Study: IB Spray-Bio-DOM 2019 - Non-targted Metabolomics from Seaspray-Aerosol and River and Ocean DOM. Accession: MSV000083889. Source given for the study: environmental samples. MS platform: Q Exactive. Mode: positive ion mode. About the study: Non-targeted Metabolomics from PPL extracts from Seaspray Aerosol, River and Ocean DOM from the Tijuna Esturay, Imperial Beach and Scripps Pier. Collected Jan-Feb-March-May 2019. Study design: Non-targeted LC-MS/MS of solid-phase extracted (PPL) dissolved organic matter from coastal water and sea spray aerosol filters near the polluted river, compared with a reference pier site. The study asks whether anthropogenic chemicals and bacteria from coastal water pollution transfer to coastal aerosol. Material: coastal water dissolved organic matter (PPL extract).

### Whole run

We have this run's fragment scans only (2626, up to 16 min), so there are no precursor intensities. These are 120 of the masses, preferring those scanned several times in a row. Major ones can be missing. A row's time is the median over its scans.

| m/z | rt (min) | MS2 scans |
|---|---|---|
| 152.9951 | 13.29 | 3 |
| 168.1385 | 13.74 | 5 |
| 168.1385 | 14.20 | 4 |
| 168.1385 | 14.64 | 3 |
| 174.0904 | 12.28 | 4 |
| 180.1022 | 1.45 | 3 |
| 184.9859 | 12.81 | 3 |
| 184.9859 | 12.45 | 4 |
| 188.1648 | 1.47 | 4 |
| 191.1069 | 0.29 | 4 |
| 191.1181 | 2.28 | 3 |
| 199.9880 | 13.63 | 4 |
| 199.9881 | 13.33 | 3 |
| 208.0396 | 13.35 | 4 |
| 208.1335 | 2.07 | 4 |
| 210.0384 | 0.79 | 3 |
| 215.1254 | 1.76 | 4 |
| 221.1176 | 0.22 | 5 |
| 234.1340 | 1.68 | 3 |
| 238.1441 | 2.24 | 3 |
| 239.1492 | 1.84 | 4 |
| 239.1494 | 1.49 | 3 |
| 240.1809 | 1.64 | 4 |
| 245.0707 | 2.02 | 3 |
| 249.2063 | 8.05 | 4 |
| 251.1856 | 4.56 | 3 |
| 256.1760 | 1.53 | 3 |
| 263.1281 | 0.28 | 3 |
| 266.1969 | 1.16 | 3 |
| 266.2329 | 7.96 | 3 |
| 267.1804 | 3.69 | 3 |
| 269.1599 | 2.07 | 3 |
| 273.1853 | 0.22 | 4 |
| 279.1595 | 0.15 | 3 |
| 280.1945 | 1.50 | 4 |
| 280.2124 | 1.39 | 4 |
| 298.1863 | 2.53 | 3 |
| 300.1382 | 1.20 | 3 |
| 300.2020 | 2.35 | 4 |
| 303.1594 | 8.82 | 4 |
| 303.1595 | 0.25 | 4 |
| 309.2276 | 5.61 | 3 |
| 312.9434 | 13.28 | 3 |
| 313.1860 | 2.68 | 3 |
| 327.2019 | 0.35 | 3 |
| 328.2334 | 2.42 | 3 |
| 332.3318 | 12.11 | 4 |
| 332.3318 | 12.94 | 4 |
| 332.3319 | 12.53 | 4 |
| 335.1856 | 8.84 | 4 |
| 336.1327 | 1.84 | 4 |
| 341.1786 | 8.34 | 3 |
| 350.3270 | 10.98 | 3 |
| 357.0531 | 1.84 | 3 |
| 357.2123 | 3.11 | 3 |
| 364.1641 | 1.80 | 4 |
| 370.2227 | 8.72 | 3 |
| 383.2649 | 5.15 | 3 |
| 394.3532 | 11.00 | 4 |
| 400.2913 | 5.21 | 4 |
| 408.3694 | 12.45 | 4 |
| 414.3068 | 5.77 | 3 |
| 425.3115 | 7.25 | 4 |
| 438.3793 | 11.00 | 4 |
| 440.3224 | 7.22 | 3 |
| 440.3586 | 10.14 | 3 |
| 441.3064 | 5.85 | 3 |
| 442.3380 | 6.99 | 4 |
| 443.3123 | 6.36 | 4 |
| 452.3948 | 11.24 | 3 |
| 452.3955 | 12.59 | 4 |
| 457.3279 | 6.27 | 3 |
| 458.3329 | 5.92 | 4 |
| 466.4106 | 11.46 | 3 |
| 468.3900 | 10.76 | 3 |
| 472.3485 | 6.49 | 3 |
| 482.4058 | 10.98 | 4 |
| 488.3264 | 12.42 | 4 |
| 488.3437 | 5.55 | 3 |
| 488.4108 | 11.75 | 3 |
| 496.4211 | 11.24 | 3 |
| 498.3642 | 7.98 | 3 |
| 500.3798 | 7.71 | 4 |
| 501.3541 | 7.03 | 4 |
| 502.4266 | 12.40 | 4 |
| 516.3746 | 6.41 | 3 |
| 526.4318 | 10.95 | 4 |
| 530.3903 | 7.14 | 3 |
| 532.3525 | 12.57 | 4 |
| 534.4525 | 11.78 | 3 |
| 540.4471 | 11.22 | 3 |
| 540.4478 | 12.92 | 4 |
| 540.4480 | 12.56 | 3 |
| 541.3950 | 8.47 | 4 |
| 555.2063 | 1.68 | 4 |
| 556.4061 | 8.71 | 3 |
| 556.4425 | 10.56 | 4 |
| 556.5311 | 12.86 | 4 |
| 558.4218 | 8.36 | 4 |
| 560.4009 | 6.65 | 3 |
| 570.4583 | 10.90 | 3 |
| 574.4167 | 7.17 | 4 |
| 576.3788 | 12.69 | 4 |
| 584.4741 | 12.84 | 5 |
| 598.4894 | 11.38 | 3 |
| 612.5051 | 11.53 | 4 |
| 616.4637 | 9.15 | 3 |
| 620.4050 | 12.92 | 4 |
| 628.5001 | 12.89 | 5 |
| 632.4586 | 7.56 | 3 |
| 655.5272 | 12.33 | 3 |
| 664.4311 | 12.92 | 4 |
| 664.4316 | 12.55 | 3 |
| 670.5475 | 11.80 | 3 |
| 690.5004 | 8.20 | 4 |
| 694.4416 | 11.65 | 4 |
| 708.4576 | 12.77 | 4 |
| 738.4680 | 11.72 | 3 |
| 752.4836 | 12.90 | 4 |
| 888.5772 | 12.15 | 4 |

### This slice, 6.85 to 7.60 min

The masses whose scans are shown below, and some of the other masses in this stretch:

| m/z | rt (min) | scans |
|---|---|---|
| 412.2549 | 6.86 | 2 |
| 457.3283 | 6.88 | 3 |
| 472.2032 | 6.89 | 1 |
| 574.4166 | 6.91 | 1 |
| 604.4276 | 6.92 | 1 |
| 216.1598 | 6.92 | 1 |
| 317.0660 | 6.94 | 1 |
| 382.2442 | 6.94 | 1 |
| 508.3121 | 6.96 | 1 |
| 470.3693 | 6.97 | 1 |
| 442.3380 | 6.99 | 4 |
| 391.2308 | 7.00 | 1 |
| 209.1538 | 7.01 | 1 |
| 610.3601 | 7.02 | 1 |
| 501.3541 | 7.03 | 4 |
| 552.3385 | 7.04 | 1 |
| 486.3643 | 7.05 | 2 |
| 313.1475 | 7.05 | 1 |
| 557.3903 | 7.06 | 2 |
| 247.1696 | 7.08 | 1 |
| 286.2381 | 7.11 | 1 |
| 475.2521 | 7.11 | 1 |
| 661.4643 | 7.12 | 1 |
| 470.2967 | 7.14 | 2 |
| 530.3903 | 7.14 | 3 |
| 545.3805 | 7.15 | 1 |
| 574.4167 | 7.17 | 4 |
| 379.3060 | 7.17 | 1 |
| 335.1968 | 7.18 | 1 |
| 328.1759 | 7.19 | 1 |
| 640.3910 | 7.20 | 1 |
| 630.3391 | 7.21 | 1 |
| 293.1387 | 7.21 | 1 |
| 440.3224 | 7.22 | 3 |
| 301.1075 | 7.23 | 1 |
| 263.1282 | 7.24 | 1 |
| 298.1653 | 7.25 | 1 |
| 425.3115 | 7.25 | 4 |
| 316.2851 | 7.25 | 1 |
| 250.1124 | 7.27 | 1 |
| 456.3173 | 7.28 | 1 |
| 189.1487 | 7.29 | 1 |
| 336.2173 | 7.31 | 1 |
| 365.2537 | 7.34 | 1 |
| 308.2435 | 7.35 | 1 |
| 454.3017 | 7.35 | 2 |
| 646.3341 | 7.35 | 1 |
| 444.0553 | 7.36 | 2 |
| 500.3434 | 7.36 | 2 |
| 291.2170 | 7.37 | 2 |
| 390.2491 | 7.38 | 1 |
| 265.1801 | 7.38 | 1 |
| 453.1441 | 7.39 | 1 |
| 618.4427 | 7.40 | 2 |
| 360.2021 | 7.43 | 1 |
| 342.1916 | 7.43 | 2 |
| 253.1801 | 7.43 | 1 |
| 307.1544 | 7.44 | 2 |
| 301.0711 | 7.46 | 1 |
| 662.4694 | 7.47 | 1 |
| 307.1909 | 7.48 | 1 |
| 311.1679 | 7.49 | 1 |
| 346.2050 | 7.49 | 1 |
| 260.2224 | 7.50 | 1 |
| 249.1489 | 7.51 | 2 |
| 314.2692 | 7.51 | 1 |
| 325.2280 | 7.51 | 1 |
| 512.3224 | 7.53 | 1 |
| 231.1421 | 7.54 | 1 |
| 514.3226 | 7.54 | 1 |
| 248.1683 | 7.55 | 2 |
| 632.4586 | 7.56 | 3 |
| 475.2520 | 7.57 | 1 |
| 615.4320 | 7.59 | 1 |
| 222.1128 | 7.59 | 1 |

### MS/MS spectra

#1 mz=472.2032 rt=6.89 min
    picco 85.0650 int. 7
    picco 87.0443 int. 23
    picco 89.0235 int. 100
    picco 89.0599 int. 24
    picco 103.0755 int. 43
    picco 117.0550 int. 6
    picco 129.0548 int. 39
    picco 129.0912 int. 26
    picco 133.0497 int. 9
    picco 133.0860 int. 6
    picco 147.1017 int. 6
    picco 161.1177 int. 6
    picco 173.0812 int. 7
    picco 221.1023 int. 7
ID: Best ion formula, uncertain: C18H34NO13+.
Peak formulas, by exact mass: m/z 221.1023 C9H17O6+; m/z 173.0812 C8H13O4+; m/z 161.1177 C8H17O3+; m/z 147.1017 C7H15O3+; m/z 133.0860 C6H13O3+; m/z 133.0497 C5H9O4+; m/z 129.0912 C7H13O2+; m/z 129.0548 C6H9O3+; m/z 117.0550 C5H9O3+; m/z 103.0755 C5H11O2+; m/z 89.0599 C4H9O2+; m/z 89.0235 C3H5O3+; m/z 87.0443 C4H7O2+; m/z 85.0650 C5H9O+

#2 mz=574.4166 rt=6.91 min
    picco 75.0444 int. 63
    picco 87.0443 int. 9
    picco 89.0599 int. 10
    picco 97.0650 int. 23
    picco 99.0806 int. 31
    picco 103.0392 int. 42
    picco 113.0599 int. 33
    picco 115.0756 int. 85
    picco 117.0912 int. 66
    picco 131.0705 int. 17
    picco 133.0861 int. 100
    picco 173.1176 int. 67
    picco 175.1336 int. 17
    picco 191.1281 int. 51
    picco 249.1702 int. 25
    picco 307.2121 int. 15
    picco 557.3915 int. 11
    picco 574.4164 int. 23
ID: Ion C27H60NO11+, likely [M+NH4]+ of C27H56O11; structure open.
Peak formulas, by exact mass: m/z 574.4164 C27H60NO11+ precursor; m/z 557.3915 C27H57O11+ loss of NH3; m/z 307.2121 C15H31O6+; m/z 249.1702 C12H25O5+; m/z 191.1281 C9H19O4+; m/z 175.1336 C9H19O3+; m/z 173.1176 C9H17O3+; m/z 133.0861 C6H13O3+; m/z 131.0705 C6H11O3+; m/z 117.0912 C6H13O2+; m/z 115.0756 C6H11O2+; m/z 113.0599 C6H9O2+; m/z 103.0392 C4H7O3+; m/z 99.0806 C6H11O+; m/z 97.0650 C6H9O+; m/z 89.0599 C4H9O2+; m/z 87.0443 C4H7O2+; m/z 75.0444 C3H7O2+

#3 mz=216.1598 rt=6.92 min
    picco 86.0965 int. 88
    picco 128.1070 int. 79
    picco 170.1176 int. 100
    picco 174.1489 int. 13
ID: [M+H]+ of C11H21NO3: Ethyl 3-(N-butylacetamido)propionate, CCCCN(CCC(=O)OCC)C(C)=O. Class: Carboxylic acids and derivatives.
Peak formulas, by exact mass: m/z 174.1489 C9H20NO2+ loss of C2H2O; m/z 170.1176 C9H16NO2+ loss of C2H6O; m/z 128.1070 C7H14NO+ (*CN(CCCC)C(C)=O); m/z 86.0965 C5H12N+
Ranked candidates for C11H21NO3 [M+H]+: Ethyl 3-(N-butylacetamido)propionate, CCCCN(CCC(=O)OCC)C(C)=O 0.96; not listed 0.04

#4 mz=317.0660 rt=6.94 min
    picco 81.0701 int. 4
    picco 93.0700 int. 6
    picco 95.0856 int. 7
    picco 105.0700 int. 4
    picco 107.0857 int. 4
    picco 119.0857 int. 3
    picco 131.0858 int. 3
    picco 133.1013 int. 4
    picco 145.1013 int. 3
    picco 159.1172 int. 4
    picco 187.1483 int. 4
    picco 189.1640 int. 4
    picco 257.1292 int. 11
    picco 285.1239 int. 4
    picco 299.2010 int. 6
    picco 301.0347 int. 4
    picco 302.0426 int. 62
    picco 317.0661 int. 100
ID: Ion formula C16H13O7+; adduct and structure open. Class: Flavonoids.
Peak formulas, by exact mass: m/z 317.0661 C16H13O7+ precursor; m/z 302.0426 C15H10O7+•; m/z 301.0347 C15H9O7+ loss of CH4; m/z 105.0700 C8H9+

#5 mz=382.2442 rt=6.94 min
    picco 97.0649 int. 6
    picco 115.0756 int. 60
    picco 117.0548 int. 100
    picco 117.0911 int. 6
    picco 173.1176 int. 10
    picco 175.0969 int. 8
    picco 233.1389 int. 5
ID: Ion C17H36NO8+, likely [M+NH4]+ of C17H32O8; structure open.
Peak formulas, by exact mass: m/z 233.1389 C11H21O5+; m/z 175.0969 C8H15O4+; m/z 173.1176 C9H17O3+; m/z 117.0911 C6H13O2+; m/z 117.0548 C5H9O3+; m/z 115.0756 C6H11O2+; m/z 97.0649 C6H9O+

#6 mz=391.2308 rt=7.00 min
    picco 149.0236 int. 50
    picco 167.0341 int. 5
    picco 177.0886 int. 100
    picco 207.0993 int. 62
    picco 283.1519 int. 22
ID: Hexa(methoxymethyl)melamine, C15H30N6O6, [M+H]+, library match (level 2). SMILES COCN(COC)c1nc(N(COC)COC)nc(N(COC)COC)n1.
Peak formulas, by exact mass: m/z 207.0993 C8H11N6O+; m/z 177.0886 C7H9N6+

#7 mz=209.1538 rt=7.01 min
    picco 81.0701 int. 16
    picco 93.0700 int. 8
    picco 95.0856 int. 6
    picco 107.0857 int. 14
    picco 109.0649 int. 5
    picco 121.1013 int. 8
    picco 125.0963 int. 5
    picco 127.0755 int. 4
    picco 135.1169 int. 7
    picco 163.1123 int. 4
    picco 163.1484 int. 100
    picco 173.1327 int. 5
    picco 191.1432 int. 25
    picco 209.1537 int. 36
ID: Ion formula C13H21O2+; adduct and structure open.
Peak formulas, by exact mass: m/z 209.1537 C13H21O2+ precursor; m/z 191.1432 C13H19O+ loss of H2O; m/z 173.1327 C13H17+ loss of 2 H2O; m/z 163.1484 C12H19+ loss of CH2O2; m/z 163.1123 C11H15O+ loss of C2H6O; m/z 135.1169 C10H15+ loss of C3H6O2; m/z 127.0755 C7H11O2+ loss of C6H10; m/z 125.0963 C8H13O+ loss of C5H8O; m/z 121.1013 C9H13+ loss of C4H8O2; m/z 109.0649 C7H9O+; m/z 107.0857 C8H11+; m/z 95.0856 C7H11+; m/z 93.0700 C7H9+; m/z 81.0701 C6H9+

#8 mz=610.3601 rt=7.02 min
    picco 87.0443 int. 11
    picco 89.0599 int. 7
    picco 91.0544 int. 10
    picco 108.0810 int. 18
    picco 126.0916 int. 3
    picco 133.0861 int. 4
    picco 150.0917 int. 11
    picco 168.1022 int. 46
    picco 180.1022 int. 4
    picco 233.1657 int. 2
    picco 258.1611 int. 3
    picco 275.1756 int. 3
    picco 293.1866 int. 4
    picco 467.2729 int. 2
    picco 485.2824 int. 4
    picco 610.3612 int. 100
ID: Best ion formula, uncertain: C33H48N5O6+.
Peak formulas, by exact mass: m/z 610.3612 C33H48N5O6+ precursor; m/z 293.1866 C16H25N2O3+; m/z 275.1756 C16H23N2O2+; m/z 258.1611 C15H20N3O+; m/z 233.1657 C14H21N2O+; m/z 180.1022 C10H14NO2+; m/z 168.1022 C9H14NO2+; m/z 150.0917 C9H12NO+; m/z 126.0916 C7H12NO+; m/z 108.0810 C7H10N+; m/z 91.0544 C7H7+; m/z 87.0443 C4H7O2+

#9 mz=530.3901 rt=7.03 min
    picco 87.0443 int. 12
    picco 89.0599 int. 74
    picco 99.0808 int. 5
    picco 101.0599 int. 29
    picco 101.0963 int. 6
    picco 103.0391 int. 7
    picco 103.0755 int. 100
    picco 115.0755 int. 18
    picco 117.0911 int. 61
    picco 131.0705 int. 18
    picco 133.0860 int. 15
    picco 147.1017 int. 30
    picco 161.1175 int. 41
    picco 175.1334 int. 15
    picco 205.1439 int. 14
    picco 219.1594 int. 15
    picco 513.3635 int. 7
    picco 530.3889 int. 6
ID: Ion C25H56NO10+, likely [M+NH4]+ of C25H52O10; structure open.
Peak formulas, by exact mass: m/z 530.3889 C25H56NO10+ precursor; m/z 513.3635 C25H53O10+ loss of NH3; m/z 219.1594 C11H23O4+; m/z 205.1439 C10H21O4+; m/z 175.1334 C9H19O3+; m/z 161.1175 C8H17O3+; m/z 147.1017 C7H15O3+; m/z 133.0860 C6H13O3+; m/z 131.0705 C6H11O3+; m/z 117.0911 C6H13O2+; m/z 115.0755 C6H11O2+; m/z 103.0755 C5H11O2+; m/z 103.0391 C4H7O3+; m/z 101.0963 C6H13O+; m/z 101.0599 C5H9O2+; m/z 99.0808 C6H11O+; m/z 89.0599 C4H9O2+; m/z 87.0443 C4H7O2+

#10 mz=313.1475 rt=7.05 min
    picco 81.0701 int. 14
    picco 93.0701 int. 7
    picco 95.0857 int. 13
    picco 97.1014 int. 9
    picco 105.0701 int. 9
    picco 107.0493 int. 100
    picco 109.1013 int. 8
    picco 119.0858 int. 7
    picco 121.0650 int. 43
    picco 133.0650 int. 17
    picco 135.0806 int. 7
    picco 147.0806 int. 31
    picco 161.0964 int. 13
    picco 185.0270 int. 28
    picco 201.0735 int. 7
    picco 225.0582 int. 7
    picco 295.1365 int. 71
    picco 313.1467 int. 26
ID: Ion formula C16H25O4S+; adduct and structure open.
Peak formulas, by exact mass: m/z 313.1467 C16H25O4S+ precursor; m/z 295.1365 C16H23O3S+ loss of H2O; m/z 225.0582 C11H13O3S+ loss of C5H12O; m/z 201.0735 C13H13S+; m/z 185.0270 C8H9O3S+; m/z 161.0964 C11H13O+; m/z 147.0806 C10H11O+; m/z 135.0806 C9H11O+; m/z 133.0650 C9H9O+; m/z 121.0650 C8H9O+; m/z 119.0858 C9H11+; m/z 109.1013 C8H13+; m/z 107.0493 C7H7O+; m/z 105.0701 C8H9+; m/z 97.1014 C7H13+; m/z 95.0857 C7H11+; m/z 93.0701 C7H9+; m/z 81.0701 C6H9+

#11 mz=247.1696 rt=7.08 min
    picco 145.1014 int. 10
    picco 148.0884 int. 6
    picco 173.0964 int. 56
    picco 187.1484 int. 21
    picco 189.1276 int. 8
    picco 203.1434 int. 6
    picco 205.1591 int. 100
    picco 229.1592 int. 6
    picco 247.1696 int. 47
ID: Ion formula C16H23O2+; adduct and structure open.
Peak formulas, by exact mass: m/z 247.1696 C16H23O2+ precursor; m/z 229.1592 C16H21O+ loss of H2O; m/z 205.1591 C14H21O+ loss of C2H2O; m/z 203.1434 C14H19O+ loss of C2H4O; m/z 189.1276 C13H17O+ loss of C3H6O; m/z 187.1484 C14H19+ loss of C2H4O2; m/z 173.0964 C12H13O+ loss of C4H10O; m/z 145.1014 C11H13+

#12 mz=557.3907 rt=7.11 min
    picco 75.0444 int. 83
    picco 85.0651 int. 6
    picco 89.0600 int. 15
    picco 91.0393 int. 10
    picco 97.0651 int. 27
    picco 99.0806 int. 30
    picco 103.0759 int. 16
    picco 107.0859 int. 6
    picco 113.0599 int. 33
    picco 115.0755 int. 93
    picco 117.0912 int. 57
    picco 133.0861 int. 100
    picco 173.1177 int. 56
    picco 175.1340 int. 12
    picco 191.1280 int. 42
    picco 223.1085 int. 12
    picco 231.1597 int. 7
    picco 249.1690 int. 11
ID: Ion C27H57O11+, likely [M+H]+ of C27H56O11; structure open.
Peak formulas, by exact mass: m/z 249.1690 C12H25O5+; m/z 231.1597 C12H23O4+; m/z 191.1280 C9H19O4+; m/z 175.1340 C9H19O3+; m/z 173.1177 C9H17O3+; m/z 133.0861 C6H13O3+; m/z 117.0912 C6H13O2+; m/z 115.0755 C6H11O2+; m/z 113.0599 C6H9O2+; m/z 107.0859 C8H11+; m/z 103.0759 C5H11O2+; m/z 99.0806 C6H11O+; m/z 97.0651 C6H9O+; m/z 91.0393 C3H7O3+; m/z 89.0600 C4H9O2+; m/z 85.0651 C5H9O+; m/z 75.0444 C3H7O2+

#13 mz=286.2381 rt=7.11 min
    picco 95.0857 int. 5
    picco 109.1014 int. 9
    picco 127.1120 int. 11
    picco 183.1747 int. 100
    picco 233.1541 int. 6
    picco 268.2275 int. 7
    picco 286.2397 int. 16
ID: Ion formula C16H32NO3+; adduct and structure open.
Peak formulas, by exact mass: m/z 286.2397 C16H32NO3+ precursor; m/z 268.2275 C16H30NO2+ loss of H2O; m/z 183.1747 C12H23O+; m/z 127.1120 C8H15O+; m/z 109.1014 C8H13+; m/z 95.0857 C7H11+

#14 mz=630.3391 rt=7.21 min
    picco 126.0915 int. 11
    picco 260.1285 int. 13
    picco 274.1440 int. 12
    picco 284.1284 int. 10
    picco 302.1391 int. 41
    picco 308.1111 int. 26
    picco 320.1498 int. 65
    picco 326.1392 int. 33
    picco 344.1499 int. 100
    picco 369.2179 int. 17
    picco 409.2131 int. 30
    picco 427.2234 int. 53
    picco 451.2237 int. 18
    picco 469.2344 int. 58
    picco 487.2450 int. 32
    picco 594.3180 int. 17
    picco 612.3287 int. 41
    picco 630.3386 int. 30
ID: Losses from the precursor: H2O to 612.3287, 2 H2O to 594.3180. Candidate ion formulas, none certain: C33H48N3O9+ 0.74. The first would be C33H47N3O9 as [M+H]+. Assuming C33H48N3O9+: assigned product ions: 612.3287 C33H46N3O8+, 594.3180 C33H44N3O7+, 487.2450 C26H35N2O7+, 469.2344 C26H33N2O6+, 451.2237 C26H31N2O5+, 427.2234 C24H31N2O5+, 409.2131 C24H29N2O4+, 369.2179 C22H29N2O3+, 344.1499 C19H22NO5+, 326.1392 C19H20NO4+, 320.1498 C17H22NO5+, 302.1391 C17H20NO4+, 284.1284 C17H18NO3+, 274.1440 C16H20NO3+, 260.1285 C15H18NO3+, 126.0915 C7H12NO+. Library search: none.

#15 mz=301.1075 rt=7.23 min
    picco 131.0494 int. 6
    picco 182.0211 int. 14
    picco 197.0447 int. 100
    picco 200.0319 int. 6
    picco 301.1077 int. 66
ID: [M+H]+ of C17H16O5; a weak lead is COc1cc(O)c(O)c(OC)c1C(=O)C=Cc1ccccc1 or something close to it.
Peak formulas, by exact mass: m/z 301.1077 C17H17O5+ precursor; m/z 197.0447 C9H9O5+; m/z 182.0211 C8H6O5+•; m/z 131.0494 C9H7O+

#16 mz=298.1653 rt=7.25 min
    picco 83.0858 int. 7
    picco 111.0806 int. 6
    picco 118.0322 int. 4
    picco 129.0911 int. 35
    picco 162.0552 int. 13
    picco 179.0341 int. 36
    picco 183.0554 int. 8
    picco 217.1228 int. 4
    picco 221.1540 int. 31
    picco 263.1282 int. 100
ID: Ion C15H24NO5+, likely [M+NH4]+ of C15H20O5; structure open.
Peak formulas, by exact mass: m/z 263.1282 C15H19O4+ loss of H2O + NH3; m/z 221.1540 C14H21O2+ loss of CH3NO3; m/z 217.1228 C14H17O2+; m/z 162.0552 C9H8NO2+; m/z 129.0911 C7H13O2+; m/z 111.0806 C7H11O+; m/z 83.0858 C6H11+

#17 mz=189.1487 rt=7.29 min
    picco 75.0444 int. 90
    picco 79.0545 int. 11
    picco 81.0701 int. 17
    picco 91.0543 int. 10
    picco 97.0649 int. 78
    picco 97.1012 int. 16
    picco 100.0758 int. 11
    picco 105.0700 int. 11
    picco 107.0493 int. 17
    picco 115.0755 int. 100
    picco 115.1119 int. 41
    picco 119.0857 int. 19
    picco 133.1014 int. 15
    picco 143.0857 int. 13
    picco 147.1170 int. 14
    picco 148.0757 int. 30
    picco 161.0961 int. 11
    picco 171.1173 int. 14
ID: Ion C10H21O3+, likely [M+H]+ of C10H20O3; structure open.
Peak formulas, by exact mass: m/z 119.0857 C9H11+; m/z 115.1119 C7H15O+ loss of C3H6O2; m/z 115.0755 C6H11O2+ loss of C4H10O; m/z 105.0700 C8H9+; m/z 97.1012 C7H13+ loss of C3H8O3; m/z 97.0649 C6H9O+; m/z 91.0543 C7H7+; m/z 81.0701 C6H9+; m/z 79.0545 C6H7+; m/z 75.0444 C3H7O2+

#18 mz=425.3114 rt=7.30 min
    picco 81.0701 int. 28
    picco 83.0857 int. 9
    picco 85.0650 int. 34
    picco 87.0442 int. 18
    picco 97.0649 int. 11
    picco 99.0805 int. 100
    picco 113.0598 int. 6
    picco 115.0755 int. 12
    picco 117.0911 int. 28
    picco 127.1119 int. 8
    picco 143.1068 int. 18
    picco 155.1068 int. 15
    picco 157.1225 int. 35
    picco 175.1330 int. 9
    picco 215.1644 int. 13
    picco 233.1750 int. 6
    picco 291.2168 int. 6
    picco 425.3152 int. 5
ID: Ion C21H45O8+, likely [M+H]+ of C21H44O8; structure open.
Peak formulas, by exact mass: m/z 425.3152 C21H45O8+ precursor; m/z 291.2168 C15H31O5+; m/z 233.1750 C12H25O4+; m/z 215.1644 C12H23O3+; m/z 175.1330 C9H19O3+; m/z 157.1225 C9H17O2+; m/z 155.1068 C9H15O2+; m/z 143.1068 C8H15O2+; m/z 127.1119 C8H15O+; m/z 117.0911 C6H13O2+; m/z 115.0755 C6H11O2+; m/z 113.0598 C6H9O2+; m/z 99.0805 C6H11O+; m/z 97.0649 C6H9O+; m/z 87.0442 C4H7O2+; m/z 85.0650 C5H9O+; m/z 83.0857 C6H11+; m/z 81.0701 C6H9+

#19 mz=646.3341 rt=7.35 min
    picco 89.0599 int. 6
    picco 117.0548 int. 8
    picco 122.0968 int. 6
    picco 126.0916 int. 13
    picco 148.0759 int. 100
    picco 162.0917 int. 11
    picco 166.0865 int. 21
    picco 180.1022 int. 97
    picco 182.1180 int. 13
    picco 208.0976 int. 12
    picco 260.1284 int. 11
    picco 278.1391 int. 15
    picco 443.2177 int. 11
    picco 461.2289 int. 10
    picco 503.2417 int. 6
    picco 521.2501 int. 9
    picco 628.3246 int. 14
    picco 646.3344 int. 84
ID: Losses from the precursor: H2O to 628.3246. Candidate ion formulas, none certain: C33H48N3O10+ 0.67. The first would be C33H47N3O10 as [M+H]+. Assuming C33H48N3O10+: fragment formulas: 628.3246 C33H46N3O9+, 521.2501 C26H37N2O9+, 461.2289 C24H33N2O7+, 443.2177 C24H31N2O6+, 278.1391 C15H20NO4+, 260.1284 C15H18NO3+, 208.0976 C11H14NO3+, 182.1180 C10H16NO2+, 180.1022 C10H14NO2+, 166.0865 C9H12NO2+, 162.0917 C10H12NO+, 148.0759 C9H10NO+, 126.0916 C7H12NO+, 122.0968 C8H12N+, 117.0548 C5H9O3+, 89.0599 C4H9O2+. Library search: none.

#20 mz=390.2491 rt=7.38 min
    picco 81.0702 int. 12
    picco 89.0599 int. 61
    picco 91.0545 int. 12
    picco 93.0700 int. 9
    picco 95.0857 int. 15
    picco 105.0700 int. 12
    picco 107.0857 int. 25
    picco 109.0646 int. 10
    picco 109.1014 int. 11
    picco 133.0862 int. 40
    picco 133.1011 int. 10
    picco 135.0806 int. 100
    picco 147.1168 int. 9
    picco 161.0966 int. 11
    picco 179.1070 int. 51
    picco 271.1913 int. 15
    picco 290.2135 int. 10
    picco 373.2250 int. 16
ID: Ion C19H36NO7+, likely [M+NH4]+ of C19H32O7; structure open.
Peak formulas, by exact mass: m/z 271.1913 C15H27O4+; m/z 179.1070 C11H15O2+; m/z 161.0966 C11H13O+; m/z 147.1168 C11H15+; m/z 135.0806 C9H11O+; m/z 133.1011 C10H13+; m/z 133.0862 C6H13O3+; m/z 109.1014 C8H13+; m/z 109.0646 C7H9O+; m/z 107.0857 C8H11+; m/z 105.0700 C8H9+; m/z 95.0857 C7H11+; m/z 93.0700 C7H9+; m/z 91.0545 C7H7+; m/z 89.0599 C4H9O2+; m/z 81.0702 C6H9+
Ranked candidates for C19H32O7 [M+NH4]+: Cc1ccc(OCCOCCOCCOCCOCCOCCO)cc1 (in silico) 0.10; Cc1cccc(OCCOCCOCCOCCOCCOCCO)c1 (in silico) 0.03; not listed 0.87

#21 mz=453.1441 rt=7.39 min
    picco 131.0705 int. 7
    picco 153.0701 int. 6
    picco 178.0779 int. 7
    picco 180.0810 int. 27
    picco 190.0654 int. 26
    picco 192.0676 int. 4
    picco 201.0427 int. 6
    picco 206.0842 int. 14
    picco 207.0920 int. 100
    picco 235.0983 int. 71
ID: Ion formula C22H22ClN6O3+; adduct and structure open.
Peak formulas, by exact mass: m/z 235.0983 C14H11N4+; m/z 207.0920 C14H11N2+; m/z 206.0842 C14H10N2+•; m/z 201.0427 C8H10ClN2O2+; m/z 190.0654 C14H8N+; m/z 180.0810 C13H10N+; m/z 153.0701 C12H9+; m/z 131.0705 C6H11O3+

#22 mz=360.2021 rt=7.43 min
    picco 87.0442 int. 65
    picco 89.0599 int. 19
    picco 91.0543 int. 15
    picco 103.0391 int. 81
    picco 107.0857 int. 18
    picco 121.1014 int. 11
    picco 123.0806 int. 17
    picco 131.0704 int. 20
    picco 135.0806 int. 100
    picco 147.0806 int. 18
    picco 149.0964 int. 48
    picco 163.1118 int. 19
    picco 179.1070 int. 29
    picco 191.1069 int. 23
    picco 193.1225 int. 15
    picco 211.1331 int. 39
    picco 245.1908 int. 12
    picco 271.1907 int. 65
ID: Ion C17H30NO7+, likely [M+NH4]+ of C17H26O7; structure open.
Peak formulas, by exact mass: m/z 271.1907 C15H27O4+ loss of C2H3NO3; m/z 211.1331 C12H19O3+; m/z 193.1225 C12H17O2+; m/z 191.1069 C12H15O2+; m/z 179.1070 C11H15O2+; m/z 163.1118 C11H15O+; m/z 149.0964 C10H13O+; m/z 147.0806 C10H11O+; m/z 135.0806 C9H11O+; m/z 131.0704 C6H11O3+; m/z 123.0806 C8H11O+; m/z 121.1014 C9H13+; m/z 107.0857 C8H11+; m/z 103.0391 C4H7O3+; m/z 91.0543 C7H7+; m/z 89.0599 C4H9O2+; m/z 87.0442 C4H7O2+

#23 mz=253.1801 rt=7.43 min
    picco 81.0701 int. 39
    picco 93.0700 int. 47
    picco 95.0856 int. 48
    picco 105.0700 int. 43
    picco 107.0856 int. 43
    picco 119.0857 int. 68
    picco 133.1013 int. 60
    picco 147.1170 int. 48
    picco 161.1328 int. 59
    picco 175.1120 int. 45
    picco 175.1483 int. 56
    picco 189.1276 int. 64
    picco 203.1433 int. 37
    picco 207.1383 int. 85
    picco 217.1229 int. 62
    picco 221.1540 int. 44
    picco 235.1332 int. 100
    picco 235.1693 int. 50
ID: Ion formula C15H25O3+; adduct and structure open.
Peak formulas, by exact mass: m/z 235.1693 C15H23O2+ loss of H2O; m/z 221.1540 C14H21O2+ loss of CH4O; m/z 207.1383 C13H19O2+ loss of C2H6O; m/z 203.1433 C14H19O+; m/z 189.1276 C13H17O+; m/z 175.1483 C13H19+ loss of C2H6O3; m/z 175.1120 C12H15O+; m/z 161.1328 C12H17+ loss of C3H8O3; m/z 147.1170 C11H15+; m/z 133.1013 C10H13+; m/z 119.0857 C9H11+; m/z 107.0856 C8H11+; m/z 105.0700 C8H9+; m/z 95.0856 C7H11+; m/z 93.0700 C7H9+; m/z 81.0701 C6H9+

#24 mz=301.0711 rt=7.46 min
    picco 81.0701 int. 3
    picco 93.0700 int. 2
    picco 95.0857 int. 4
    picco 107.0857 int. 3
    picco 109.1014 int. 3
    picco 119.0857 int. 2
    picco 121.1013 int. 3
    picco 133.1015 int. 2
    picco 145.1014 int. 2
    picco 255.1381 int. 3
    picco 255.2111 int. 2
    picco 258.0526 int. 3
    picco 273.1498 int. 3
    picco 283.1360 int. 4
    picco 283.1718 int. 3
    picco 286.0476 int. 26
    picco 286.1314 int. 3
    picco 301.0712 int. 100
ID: Ion formula C16H13O6+; adduct and structure open.
Peak formulas, by exact mass: m/z 301.0712 C16H13O6+ precursor; m/z 286.0476 C15H10O6+•; m/z 258.0526 C14H10O5+•
Ranked candidates for C16H12O6 [M+H]+: Diosmetin, COc1ccc(-c2cc(=O)c3c(O)cc(O)cc3o2)cc1O 0.06; psi-tectorigenin, COc1c(O)cc(O)c2c(=O)c(-c3ccc(O)cc3)coc12 0.05; not listed 0.89

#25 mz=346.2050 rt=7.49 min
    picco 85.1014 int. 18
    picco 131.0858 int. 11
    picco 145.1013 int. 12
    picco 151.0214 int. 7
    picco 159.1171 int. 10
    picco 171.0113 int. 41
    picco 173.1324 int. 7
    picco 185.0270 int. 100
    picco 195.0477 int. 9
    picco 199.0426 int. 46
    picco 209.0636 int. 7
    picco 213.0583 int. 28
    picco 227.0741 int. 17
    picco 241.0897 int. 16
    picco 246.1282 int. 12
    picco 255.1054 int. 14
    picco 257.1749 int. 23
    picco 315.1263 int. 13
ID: Best ion formula, uncertain: C17H32NO4S+.
Peak formulas, by exact mass: m/z 257.1749 C14H25O4+ loss of C3H7NS; m/z 185.0270 C8H9O3S+; m/z 173.1324 C13H17+; m/z 171.0113 C7H7O3S+; m/z 159.1171 C12H15+; m/z 151.0214 C8H7OS+; m/z 145.1013 C11H13+; m/z 131.0858 C10H11+; m/z 85.1014 C6H13+

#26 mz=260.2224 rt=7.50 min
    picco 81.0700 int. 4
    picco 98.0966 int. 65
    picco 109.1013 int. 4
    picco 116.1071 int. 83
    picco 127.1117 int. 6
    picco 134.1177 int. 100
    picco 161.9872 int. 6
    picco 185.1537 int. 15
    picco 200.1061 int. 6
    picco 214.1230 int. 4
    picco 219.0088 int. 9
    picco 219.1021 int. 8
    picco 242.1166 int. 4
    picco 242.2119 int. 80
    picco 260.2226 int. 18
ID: Tentatively N,N-bis(2-hydroxypropyl)octanamide, CCCCCCCC(=O)N(CC(C)O)CC(C)O (C14H29NO3, [M+H]+).
Peak formulas, by exact mass: m/z 260.2226 C14H30NO3+ precursor; m/z 242.2119 C14H28NO2+ loss of H2O; m/z 185.1537 C11H21O2+ loss of C3H9NO; m/z 134.1177 C6H16NO2+; m/z 127.1117 C8H15O+; m/z 116.1071 C6H14NO+; m/z 109.1013 C8H13+; m/z 98.0966 C6H12N+; m/z 81.0700 C6H9+
Ranked candidates for C14H29NO3 [M+H]+: N,N-bis(2-hydroxypropyl)octanamide, CCCCCCCC(=O)N(CC(C)O)CC(C)O 0.63; not listed 0.37

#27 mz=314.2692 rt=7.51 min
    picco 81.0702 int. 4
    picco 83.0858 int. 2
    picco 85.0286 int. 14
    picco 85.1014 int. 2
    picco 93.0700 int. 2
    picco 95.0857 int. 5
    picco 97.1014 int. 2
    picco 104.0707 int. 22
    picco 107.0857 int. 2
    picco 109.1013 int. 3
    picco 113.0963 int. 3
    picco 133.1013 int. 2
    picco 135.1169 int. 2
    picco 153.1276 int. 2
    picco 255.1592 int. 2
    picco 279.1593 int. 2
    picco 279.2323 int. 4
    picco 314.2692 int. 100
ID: Ion formula C18H36NO3+; adduct and structure open.
Peak formulas, by exact mass: m/z 314.2692 C18H36NO3+ precursor; m/z 279.2323 C18H31O2+ loss of H2O + NH3; m/z 153.1276 C10H17O+; m/z 135.1169 C10H15+; m/z 133.1013 C10H13+; m/z 113.0963 C7H13O+; m/z 109.1013 C8H13+; m/z 107.0857 C8H11+; m/z 97.1014 C7H13+; m/z 95.0857 C7H11+; m/z 93.0700 C7H9+; m/z 85.1014 C6H13+; m/z 85.0286 C4H5O2+; m/z 83.0858 C6H11+; m/z 81.0702 C6H9+

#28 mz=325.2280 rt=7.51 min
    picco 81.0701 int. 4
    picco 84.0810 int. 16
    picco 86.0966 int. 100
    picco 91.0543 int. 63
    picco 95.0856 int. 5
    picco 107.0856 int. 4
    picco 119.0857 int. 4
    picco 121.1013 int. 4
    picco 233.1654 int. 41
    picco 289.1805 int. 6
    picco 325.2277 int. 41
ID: Likely Denatonium, CC[N+](CC)(CC(=O)Nc1c(C)cccc1C)Cc1ccccc1 (C21H29N2O, [M]+). Class: Carboxylic acids and derivatives.
Peak formulas, by exact mass: m/z 325.2277 C21H29N2O+ precursor; m/z 233.1654 C14H21N2O+ loss of C7H8; m/z 121.1013 C9H13+; m/z 119.0857 C9H11+; m/z 107.0856 C8H11+ (*c1c(C)cccc1C); m/z 95.0856 C7H11+; m/z 91.0543 C7H7+ benzyl/tropylium; m/z 86.0966 C5H12N+; m/z 84.0810 C5H10N+; m/z 81.0701 C6H9+
Ranked candidates for C21H29N2O [M]+: Denatonium, CC[N+](CC)(CC(=O)Nc1c(C)cccc1C)Cc1ccccc1 0.87; not listed 0.13

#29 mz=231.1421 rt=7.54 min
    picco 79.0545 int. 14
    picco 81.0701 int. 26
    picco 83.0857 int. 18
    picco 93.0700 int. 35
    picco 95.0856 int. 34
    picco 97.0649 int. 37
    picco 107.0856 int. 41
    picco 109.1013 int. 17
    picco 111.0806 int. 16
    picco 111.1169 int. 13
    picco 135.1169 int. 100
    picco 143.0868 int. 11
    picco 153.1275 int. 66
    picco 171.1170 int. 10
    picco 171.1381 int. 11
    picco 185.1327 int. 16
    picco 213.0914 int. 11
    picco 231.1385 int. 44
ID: Best ion formula, uncertain: C12H23O2S+.
Peak formulas, by exact mass: m/z 171.1381 C10H19O2+ loss of C2H4S; m/z 153.1275 C10H17O+ loss of C2H6OS; m/z 135.1169 C10H15+; m/z 111.1169 C8H15+; m/z 111.0806 C7H11O+; m/z 109.1013 C8H13+; m/z 107.0856 C8H11+; m/z 97.0649 C6H9O+; m/z 95.0856 C7H11+; m/z 93.0700 C7H9+; m/z 83.0857 C6H11+; m/z 81.0701 C6H9+; m/z 79.0545 C6H7+
Ranked candidates for C12H24O3S [M+H-H2O]+: O=C(CCCCCCCCCO)OCCS (in silico) 0.10; not listed 0.90

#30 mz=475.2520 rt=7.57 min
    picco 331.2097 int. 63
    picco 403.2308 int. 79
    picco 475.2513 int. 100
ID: Ion C21H40NaO10+, likely [M+Na]+ of C21H40O10; structure open.
Peak formulas, by exact mass: m/z 475.2513 C21H40NaO10+ precursor; m/z 403.2308 C18H36NaO8+ loss of C3H4O2; m/z 331.2097 C15H32NaO6+

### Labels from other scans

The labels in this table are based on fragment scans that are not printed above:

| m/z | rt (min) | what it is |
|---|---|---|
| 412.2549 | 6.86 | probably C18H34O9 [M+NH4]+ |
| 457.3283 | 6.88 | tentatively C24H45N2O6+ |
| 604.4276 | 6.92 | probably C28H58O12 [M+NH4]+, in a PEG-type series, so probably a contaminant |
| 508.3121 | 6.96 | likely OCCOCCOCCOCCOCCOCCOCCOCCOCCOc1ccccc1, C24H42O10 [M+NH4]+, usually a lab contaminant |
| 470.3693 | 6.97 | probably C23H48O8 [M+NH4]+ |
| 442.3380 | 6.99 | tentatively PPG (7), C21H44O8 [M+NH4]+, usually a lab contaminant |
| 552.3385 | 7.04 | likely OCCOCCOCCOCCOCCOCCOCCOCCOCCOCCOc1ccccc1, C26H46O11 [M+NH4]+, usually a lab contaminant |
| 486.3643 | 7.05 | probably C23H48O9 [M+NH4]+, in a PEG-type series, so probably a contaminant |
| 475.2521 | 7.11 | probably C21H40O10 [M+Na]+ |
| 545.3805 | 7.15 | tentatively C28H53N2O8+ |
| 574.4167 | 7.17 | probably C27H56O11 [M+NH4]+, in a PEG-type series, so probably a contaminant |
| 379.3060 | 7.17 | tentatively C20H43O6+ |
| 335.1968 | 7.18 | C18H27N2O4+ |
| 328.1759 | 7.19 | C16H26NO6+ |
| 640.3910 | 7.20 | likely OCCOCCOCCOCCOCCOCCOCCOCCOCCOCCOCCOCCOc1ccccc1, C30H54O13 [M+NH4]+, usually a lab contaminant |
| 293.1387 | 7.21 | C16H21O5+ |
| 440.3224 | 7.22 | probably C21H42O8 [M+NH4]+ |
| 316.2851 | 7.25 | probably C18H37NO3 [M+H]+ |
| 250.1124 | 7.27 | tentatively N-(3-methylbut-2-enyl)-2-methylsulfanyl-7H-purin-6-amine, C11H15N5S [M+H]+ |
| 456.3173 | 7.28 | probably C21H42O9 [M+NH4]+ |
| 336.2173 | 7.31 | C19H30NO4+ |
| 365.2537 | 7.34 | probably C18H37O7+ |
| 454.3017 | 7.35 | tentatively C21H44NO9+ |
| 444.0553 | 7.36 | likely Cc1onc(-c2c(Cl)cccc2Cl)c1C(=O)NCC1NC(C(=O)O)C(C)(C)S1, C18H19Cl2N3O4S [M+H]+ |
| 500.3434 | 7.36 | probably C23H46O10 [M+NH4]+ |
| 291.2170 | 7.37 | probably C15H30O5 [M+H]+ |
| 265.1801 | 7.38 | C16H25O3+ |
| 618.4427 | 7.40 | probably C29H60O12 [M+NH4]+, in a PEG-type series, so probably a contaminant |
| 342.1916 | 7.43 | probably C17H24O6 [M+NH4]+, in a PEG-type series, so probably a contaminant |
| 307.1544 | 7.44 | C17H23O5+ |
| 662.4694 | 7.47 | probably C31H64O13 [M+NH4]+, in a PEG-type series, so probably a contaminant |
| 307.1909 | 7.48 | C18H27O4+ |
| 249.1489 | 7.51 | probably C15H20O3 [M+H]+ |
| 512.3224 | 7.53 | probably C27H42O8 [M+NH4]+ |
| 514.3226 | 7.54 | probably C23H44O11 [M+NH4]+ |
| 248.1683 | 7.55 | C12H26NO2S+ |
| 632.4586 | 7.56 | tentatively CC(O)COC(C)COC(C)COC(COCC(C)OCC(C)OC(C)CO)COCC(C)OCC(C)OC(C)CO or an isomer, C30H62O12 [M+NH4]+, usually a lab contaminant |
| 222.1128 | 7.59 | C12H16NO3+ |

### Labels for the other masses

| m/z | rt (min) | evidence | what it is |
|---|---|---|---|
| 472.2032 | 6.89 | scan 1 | tentatively C18H34NO13+ |
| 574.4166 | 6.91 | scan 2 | probably C27H56O11 [M+NH4]+, in a PEG-type series, so probably a contaminant |
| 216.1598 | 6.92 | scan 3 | Ethyl 3-(N-butylacetamido)propionate, C11H21NO3 [M+H]+ |
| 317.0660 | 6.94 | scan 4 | C16H13O7+ |
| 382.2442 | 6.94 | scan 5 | probably C17H32O8 [M+NH4]+ |
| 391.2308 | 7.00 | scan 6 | putatively Hexa(methoxymethyl)melamine, C15H30N6O6 [M+H]+, usually a lab contaminant |
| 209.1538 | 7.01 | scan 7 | C13H21O2+ |
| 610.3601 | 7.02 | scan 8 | tentatively C33H48N5O6+ |
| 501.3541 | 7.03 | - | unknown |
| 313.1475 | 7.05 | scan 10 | C16H25O4S+ |
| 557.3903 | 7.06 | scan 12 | probably C27H56O11 [M+H]+ |
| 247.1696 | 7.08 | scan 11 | C16H23O2+ |
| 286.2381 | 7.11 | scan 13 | C16H32NO3+ |
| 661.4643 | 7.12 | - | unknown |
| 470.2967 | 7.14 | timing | probably [M+NH4]+ of the molecule that gives 475.2521 (C21H40O10) |
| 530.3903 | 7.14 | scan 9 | probably C25H52O10 [M+NH4]+, in a PEG-type series, so probably a contaminant |
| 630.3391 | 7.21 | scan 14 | unknown |
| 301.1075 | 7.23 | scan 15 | tentatively COc1cc(O)c(O)c(OC)c1C(=O)C=Cc1ccccc1 or an isomer, C17H16O5 [M+H]+ |
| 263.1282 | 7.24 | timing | probably [M+H-H2O]+ of the molecule that gives 298.1653 (C15H20O5), in a PEG-type series, so probably a contaminant |
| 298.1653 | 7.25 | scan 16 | probably C15H20O5 [M+NH4]+, in a PEG-type series, so probably a contaminant |
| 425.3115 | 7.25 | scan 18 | probably C21H44O8 [M+H]+ |
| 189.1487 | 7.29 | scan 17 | probably C10H20O3 [M+H]+ |
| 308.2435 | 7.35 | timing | probably [M+NH4]+ of the molecule that gives 291.2170 (C15H30O5) |
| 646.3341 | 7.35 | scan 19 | unknown |
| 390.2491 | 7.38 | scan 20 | probably C19H32O7 [M+NH4]+ |
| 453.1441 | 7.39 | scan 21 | C22H22ClN6O3+ |
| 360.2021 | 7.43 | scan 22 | probably C17H26O7 [M+NH4]+ |
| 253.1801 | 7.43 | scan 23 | C15H25O3+ |
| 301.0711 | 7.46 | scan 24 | C16H13O6+ |
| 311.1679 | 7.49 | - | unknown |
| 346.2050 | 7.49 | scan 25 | tentatively C17H32NO4S+ |
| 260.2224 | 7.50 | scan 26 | tentatively N,N-bis(2-hydroxypropyl)octanamide, C14H29NO3 [M+H]+, usually a lab contaminant |
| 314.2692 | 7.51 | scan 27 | C18H36NO3+ |
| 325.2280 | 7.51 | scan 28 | likely Denatonium, C21H29N2O [M]+, usually a lab contaminant |
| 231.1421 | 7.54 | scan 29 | tentatively C12H23O2S+ |
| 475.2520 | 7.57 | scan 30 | probably C21H40O10 [M+Na]+ |
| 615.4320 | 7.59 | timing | probably [M+H]+ of the molecule that gives 632.4586 (C30H62O12), usually a lab contaminant |

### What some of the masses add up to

- At 7.11 min, 2 masses probably come from one molecule, C21H40O10: 475.2521 [M+Na]+ and 470.2967 [M+NH4]+.
- At 7.25 min, 2 masses probably come from one molecule, C15H20O5, in a PEG-type series, so probably a contaminant: 298.1653 [M+NH4]+ and 263.1282 [M+H-H2O]+.
- At 7.37 min, 2 masses probably come from one molecule, C15H30O5: 291.2170 [M+H]+ and 308.2435 [M+NH4]+.
- At 7.56 min, 2 masses probably come from one molecule, tentatively CC(O)COC(C)COC(C)COC(COCC(C)OCC(C)OC(C)CO)COCC(C)OCC(C)OC(C)CO or an isomer (C30H62O12), usually a lab contaminant: 632.4586 [M+NH4]+ and 615.4320 [M+H]+.